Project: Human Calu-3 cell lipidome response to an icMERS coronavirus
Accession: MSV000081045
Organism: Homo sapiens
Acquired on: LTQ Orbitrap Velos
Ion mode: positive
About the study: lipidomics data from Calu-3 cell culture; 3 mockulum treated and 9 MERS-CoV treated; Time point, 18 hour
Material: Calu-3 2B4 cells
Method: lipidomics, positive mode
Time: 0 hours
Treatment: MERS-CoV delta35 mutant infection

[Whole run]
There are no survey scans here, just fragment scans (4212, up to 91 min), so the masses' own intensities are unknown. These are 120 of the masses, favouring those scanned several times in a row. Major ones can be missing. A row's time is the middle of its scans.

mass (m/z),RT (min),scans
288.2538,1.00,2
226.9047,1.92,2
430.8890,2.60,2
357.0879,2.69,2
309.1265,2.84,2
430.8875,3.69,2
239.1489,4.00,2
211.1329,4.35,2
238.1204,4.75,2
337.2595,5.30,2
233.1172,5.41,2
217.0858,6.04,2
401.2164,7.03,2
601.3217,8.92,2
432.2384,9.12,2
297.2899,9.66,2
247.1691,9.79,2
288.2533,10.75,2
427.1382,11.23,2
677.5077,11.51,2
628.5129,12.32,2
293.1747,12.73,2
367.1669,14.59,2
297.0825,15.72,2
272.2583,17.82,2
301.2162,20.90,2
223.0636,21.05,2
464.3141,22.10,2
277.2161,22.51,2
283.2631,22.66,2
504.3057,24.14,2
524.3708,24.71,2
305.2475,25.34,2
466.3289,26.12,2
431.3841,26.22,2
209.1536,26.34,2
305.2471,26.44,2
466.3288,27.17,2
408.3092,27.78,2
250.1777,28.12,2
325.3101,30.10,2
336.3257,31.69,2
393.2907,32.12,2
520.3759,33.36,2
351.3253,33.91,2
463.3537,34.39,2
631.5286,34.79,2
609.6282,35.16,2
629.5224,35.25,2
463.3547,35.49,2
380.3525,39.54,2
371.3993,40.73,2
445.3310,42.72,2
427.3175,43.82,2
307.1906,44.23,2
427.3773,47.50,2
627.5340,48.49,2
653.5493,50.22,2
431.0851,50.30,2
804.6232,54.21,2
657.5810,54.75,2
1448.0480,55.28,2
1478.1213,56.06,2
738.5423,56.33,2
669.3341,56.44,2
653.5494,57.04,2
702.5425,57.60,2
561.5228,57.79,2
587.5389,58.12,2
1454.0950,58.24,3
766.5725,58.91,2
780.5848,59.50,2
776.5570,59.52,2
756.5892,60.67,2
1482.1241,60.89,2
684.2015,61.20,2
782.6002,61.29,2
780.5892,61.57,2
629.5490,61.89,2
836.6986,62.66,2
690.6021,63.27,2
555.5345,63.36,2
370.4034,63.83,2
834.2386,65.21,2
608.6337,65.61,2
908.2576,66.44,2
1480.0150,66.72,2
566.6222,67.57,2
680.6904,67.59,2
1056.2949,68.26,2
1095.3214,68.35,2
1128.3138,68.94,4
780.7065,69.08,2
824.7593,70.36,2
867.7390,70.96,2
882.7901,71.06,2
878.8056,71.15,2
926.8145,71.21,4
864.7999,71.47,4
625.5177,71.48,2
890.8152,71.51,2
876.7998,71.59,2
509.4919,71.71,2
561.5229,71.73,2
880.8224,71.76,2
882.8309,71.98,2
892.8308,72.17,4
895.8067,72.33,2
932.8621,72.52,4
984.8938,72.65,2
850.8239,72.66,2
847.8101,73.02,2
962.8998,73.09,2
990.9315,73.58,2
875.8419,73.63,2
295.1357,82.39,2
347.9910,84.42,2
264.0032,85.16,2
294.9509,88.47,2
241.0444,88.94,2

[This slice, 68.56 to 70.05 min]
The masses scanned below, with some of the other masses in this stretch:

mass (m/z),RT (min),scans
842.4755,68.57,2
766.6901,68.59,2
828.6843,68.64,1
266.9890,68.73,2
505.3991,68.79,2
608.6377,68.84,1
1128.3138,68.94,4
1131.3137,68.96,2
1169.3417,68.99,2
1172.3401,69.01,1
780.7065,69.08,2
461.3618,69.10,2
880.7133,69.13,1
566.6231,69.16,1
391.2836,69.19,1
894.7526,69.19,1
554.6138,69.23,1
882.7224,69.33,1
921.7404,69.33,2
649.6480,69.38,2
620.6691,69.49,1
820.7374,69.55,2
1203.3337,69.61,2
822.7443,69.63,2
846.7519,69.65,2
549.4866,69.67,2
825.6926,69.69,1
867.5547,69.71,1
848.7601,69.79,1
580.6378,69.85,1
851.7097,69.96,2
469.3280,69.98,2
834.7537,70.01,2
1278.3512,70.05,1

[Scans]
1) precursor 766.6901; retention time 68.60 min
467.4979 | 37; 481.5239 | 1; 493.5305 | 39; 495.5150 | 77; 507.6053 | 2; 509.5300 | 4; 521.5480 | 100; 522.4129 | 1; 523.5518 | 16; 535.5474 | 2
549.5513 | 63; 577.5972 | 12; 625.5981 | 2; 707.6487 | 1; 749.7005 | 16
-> The ion is C47H92NO6+. This scan alone may not settle the call.

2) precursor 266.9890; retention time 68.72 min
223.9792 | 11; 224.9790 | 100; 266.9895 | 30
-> Likely inorganic or metal-containing ion. Confidence 0.80.

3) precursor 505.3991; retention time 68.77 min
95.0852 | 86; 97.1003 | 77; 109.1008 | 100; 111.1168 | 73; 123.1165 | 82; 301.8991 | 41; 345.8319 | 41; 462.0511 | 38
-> Ion formula probably C30H53N2O4+. This scan alone may not settle the call. Confidence 0.69.
Annotated peaks: 95.0852 C7H11+ | 97.1003 C7H13+ | 109.1008 C8H13+ | 111.1168 C8H15+ | 123.1165 C9H15+

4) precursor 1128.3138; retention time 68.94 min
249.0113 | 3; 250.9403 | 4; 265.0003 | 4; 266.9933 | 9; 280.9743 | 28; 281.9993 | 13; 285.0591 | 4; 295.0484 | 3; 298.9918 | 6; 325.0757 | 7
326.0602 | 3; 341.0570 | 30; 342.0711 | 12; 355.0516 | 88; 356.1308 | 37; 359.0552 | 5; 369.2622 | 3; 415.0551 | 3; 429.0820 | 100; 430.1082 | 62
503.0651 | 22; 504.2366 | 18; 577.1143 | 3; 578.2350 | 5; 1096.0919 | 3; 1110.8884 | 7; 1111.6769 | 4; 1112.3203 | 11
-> Likely siloxane background ion. This scan alone may not settle the call. Confidence 0.93.

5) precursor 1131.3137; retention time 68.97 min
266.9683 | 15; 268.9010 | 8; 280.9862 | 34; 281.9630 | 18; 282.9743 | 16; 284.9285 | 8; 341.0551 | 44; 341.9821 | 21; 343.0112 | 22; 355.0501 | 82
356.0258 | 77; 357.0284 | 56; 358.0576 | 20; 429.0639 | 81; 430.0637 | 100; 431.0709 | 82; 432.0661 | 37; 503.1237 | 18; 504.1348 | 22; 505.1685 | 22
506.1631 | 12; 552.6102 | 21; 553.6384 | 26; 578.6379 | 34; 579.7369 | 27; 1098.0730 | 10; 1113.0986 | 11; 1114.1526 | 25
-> Ion formula probably C50H60NaO28+. Confidence 0.53.
Annotated peaks: 341.9821 C10H7NaO12+• | 429.0639 C15H18NaO13+ | 432.0661 C18H17NaO11+• | 504.1348 C35H20O4+•

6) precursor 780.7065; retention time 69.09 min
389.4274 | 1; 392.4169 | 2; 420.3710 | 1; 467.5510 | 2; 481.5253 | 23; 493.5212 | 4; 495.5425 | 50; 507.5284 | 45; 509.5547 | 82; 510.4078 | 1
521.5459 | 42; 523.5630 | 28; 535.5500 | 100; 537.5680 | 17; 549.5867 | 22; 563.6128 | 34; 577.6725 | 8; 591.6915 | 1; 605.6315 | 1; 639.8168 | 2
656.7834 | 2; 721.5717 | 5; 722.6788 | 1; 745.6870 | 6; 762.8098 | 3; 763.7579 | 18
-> The ion is C48H94NO6+. This scan alone may not settle the call.

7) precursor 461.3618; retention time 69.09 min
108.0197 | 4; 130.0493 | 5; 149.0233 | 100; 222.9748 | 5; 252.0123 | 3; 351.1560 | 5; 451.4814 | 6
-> Ion formula probably C29H49O4+. Confidence 0.61.
Annotated peaks: 149.0233 C8H5O3+
Chance of each structure for C29H48O4 [M+H]+: 1-O-decyl 2-O-undecyl benzene-1,2-dicarboxylate, CCCCCCCCCCCOC(=O)c1ccccc1C(=O)OCCCCCCCCCC: 0.17 | 1-O-decyl 2-O-(9-methyldecyl) benzene-1,2-dicarboxylate, CCCCCCCCCCOC(=O)c1ccccc1C(=O)OCCCCCCCCC(C)C: 0.05 | 1-O-hexadecyl 2-O-(3-methylbutyl) benzene-1,2-dicarboxylate, CCCCCCCCCCCCCCCCOC(=O)c1ccccc1C(=O)OCCC(C)C: 0.04 | 2-O-(8-methylnonyl) 1-O-undecyl benzene-1,2-dicarboxylate, CCCCCCCCCCCOC(=O)c1ccccc1C(=O)OCCCCCCCC(C)C: 0.03 | 2-O-hexan-3-yl 1-O-pentadecyl benzene-1,2-dicarboxylate, CCCCCCCCCCCCCCCOC(=O)c1ccccc1C(=O)OC(CC)CCC: 0.03 | none of these: 0.68

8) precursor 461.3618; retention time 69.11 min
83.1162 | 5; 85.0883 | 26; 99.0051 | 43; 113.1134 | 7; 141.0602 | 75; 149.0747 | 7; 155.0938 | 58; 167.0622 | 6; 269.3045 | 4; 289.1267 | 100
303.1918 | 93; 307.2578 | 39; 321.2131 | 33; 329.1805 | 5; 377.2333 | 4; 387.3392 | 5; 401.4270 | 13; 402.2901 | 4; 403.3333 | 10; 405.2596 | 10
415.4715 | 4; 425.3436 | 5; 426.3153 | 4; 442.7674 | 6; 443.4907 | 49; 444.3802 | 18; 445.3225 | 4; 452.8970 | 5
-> Ion formula probably C29H49O4+. This scan alone may not settle the call. Some main peaks are unassigned, so the spectrum may be mixed.

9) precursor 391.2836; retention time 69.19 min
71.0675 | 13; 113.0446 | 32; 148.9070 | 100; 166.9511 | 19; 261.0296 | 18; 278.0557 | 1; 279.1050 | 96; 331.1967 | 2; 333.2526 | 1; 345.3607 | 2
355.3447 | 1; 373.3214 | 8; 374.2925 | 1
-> Ion formula probably C24H39O4+. This scan alone may not settle the call. Some main peaks are unassigned, so the spectrum may be mixed.

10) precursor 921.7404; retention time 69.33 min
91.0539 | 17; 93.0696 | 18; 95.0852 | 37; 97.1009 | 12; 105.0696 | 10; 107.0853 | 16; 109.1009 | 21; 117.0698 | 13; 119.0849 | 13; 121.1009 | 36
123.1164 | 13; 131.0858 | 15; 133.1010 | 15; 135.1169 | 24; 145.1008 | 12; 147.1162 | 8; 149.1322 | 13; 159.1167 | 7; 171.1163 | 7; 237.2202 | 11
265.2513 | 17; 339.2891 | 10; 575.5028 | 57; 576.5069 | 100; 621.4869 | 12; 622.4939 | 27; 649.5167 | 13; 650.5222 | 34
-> By mass alone: 171.1163 C13H15+, 159.1167 C12H15+, 149.1322 C11H17+, 147.1162 C11H15+, 145.1008 C11H13+, 135.1169 C10H15+, 133.1010 C10H13+, 131.0858 C10H11+, 123.1164 C9H15+, 121.1009 C9H13+, 119.0849 C9H11+, 117.0698 C9H9+, 109.1009 C8H13+, 107.0853 C8H11+, 105.0696 C8H9+, 97.1009 C7H13+, 95.0852 C7H11+, 93.0696 C7H9+, 91.0539 C7H7+.

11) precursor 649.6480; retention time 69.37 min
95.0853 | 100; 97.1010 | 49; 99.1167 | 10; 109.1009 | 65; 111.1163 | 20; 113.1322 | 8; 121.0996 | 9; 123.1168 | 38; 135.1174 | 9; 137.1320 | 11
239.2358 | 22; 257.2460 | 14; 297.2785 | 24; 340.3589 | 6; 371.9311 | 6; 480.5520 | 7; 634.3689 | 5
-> Ion formula probably C43H85O3+. Another ion of the same compound would help confirm this. Confidence 0.61.
Annotated peaks: 95.0853 C7H11+ | 97.1010 C7H13+ | 99.1167 C7H15+ | 109.1009 C8H13+ | 111.1163 C8H15+ | 113.1322 C8H17+ | 123.1168 C9H15+ | 135.1174 C10H15+ | 137.1320 C10H17+ | 239.2358 C16H31O+ | 297.2785 C19H37O2+

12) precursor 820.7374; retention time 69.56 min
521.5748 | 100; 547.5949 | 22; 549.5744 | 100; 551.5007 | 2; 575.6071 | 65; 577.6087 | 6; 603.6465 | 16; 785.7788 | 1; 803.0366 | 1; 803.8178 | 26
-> The ion is C51H98NO6+. This scan alone may not settle the call.

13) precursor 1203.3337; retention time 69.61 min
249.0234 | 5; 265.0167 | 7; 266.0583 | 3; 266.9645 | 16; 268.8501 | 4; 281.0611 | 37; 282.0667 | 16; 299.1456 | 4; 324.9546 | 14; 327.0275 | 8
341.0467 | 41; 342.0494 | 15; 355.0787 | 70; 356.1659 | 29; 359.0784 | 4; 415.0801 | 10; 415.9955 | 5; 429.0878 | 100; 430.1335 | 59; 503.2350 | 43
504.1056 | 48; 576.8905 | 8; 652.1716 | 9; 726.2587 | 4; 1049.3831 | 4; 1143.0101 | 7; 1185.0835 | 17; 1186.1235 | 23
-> Likely siloxane background ion. This scan alone may not settle the call. Confidence 0.93.

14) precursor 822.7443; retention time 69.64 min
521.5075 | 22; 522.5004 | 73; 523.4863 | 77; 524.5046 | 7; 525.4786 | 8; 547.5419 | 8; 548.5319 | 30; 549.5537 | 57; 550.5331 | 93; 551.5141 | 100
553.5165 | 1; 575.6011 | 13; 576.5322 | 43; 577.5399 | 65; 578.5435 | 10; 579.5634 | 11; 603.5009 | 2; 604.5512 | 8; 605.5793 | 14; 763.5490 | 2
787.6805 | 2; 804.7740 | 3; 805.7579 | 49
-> Ion formula probably C51H98NO6+. What was isolated is the M+2 isotope of that ion.

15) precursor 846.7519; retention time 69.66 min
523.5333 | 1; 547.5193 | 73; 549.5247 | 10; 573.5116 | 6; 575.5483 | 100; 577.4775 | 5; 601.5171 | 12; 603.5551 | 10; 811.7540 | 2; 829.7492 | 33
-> Ion formula probably C53H100NO6+.

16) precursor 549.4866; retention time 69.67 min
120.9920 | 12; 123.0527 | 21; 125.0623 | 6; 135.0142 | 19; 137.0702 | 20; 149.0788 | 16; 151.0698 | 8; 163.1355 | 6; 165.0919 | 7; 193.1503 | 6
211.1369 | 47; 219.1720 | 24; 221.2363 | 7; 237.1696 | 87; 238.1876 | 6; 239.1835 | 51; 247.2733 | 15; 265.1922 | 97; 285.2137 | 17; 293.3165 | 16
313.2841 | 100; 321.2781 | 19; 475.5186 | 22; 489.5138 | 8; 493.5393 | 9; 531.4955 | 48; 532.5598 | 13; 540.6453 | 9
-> The ion is C35H65O4+. This scan alone may not settle the call.

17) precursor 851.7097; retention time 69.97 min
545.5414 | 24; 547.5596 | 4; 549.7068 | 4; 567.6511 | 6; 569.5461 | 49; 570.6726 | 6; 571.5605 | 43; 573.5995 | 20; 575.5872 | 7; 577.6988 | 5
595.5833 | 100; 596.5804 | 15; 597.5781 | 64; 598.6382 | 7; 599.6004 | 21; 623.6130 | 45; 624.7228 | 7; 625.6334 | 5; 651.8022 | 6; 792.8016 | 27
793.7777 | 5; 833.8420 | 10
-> Ion formula probably C53H96NaO6+. This scan alone may not settle the call.

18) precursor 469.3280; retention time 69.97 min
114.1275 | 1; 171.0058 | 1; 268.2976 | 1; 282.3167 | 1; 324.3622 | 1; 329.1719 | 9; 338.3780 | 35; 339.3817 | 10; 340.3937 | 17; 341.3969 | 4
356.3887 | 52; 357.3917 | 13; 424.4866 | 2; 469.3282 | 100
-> Ion formula probably C28H46NaO4+. Another ion of the same compound would help confirm this. Some main peaks are unassigned, so the spectrum may be mixed.

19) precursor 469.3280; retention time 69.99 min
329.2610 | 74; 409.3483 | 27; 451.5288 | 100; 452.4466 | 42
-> Ion formula probably C28H46NaO4+. Another ion of the same compound would help confirm this.

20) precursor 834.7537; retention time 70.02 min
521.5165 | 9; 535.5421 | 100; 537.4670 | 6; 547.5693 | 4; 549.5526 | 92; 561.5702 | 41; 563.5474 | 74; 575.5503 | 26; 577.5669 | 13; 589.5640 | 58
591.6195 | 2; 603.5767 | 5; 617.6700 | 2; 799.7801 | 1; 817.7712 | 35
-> The ion is C52H100NO6+. This scan alone may not settle the call.

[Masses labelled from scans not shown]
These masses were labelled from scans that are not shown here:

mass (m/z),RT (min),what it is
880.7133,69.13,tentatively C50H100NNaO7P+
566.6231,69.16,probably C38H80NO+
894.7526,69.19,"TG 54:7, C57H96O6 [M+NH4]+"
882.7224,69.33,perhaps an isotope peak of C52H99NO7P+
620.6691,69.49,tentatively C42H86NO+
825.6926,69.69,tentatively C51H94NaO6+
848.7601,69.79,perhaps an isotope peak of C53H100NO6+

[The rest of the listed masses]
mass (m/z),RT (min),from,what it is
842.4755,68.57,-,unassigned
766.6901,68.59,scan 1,probably C47H92NO6+
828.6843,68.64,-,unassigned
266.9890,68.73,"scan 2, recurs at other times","probably an inorganic or metal-containing ion (perhaps background, or a peak's tail)"
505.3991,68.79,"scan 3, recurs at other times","tentatively C30H53N2O4+ (perhaps background, or a peak's tail)"
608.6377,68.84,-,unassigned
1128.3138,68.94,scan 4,probably a siloxane background ion
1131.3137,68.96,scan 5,tentatively C50H60NaO28+
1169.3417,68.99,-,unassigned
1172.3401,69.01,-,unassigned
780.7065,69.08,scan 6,probably C48H94NO6+
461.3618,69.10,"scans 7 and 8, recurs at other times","tentatively C29H49O4+ (perhaps background, or a peak's tail)"
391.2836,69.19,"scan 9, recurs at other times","tentatively C24H39O4+ (the spectrum may be mixed) (perhaps background, or a peak's tail)"
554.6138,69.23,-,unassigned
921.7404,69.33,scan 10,unassigned
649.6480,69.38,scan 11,tentatively C43H85O3+
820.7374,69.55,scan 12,probably C51H98NO6+
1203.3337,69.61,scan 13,probably a siloxane background ion
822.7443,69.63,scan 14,perhaps an isotope peak of C51H98NO6+
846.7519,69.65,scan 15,tentatively C53H100NO6+
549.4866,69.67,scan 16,probably C35H65O4+
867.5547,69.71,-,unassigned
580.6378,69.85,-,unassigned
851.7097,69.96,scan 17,tentatively C53H96NaO6+
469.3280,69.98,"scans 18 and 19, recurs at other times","tentatively C28H46NaO4+ (the spectrum may be mixed) (perhaps background, or a peak's tail)"
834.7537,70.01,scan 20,probably C52H100NO6+
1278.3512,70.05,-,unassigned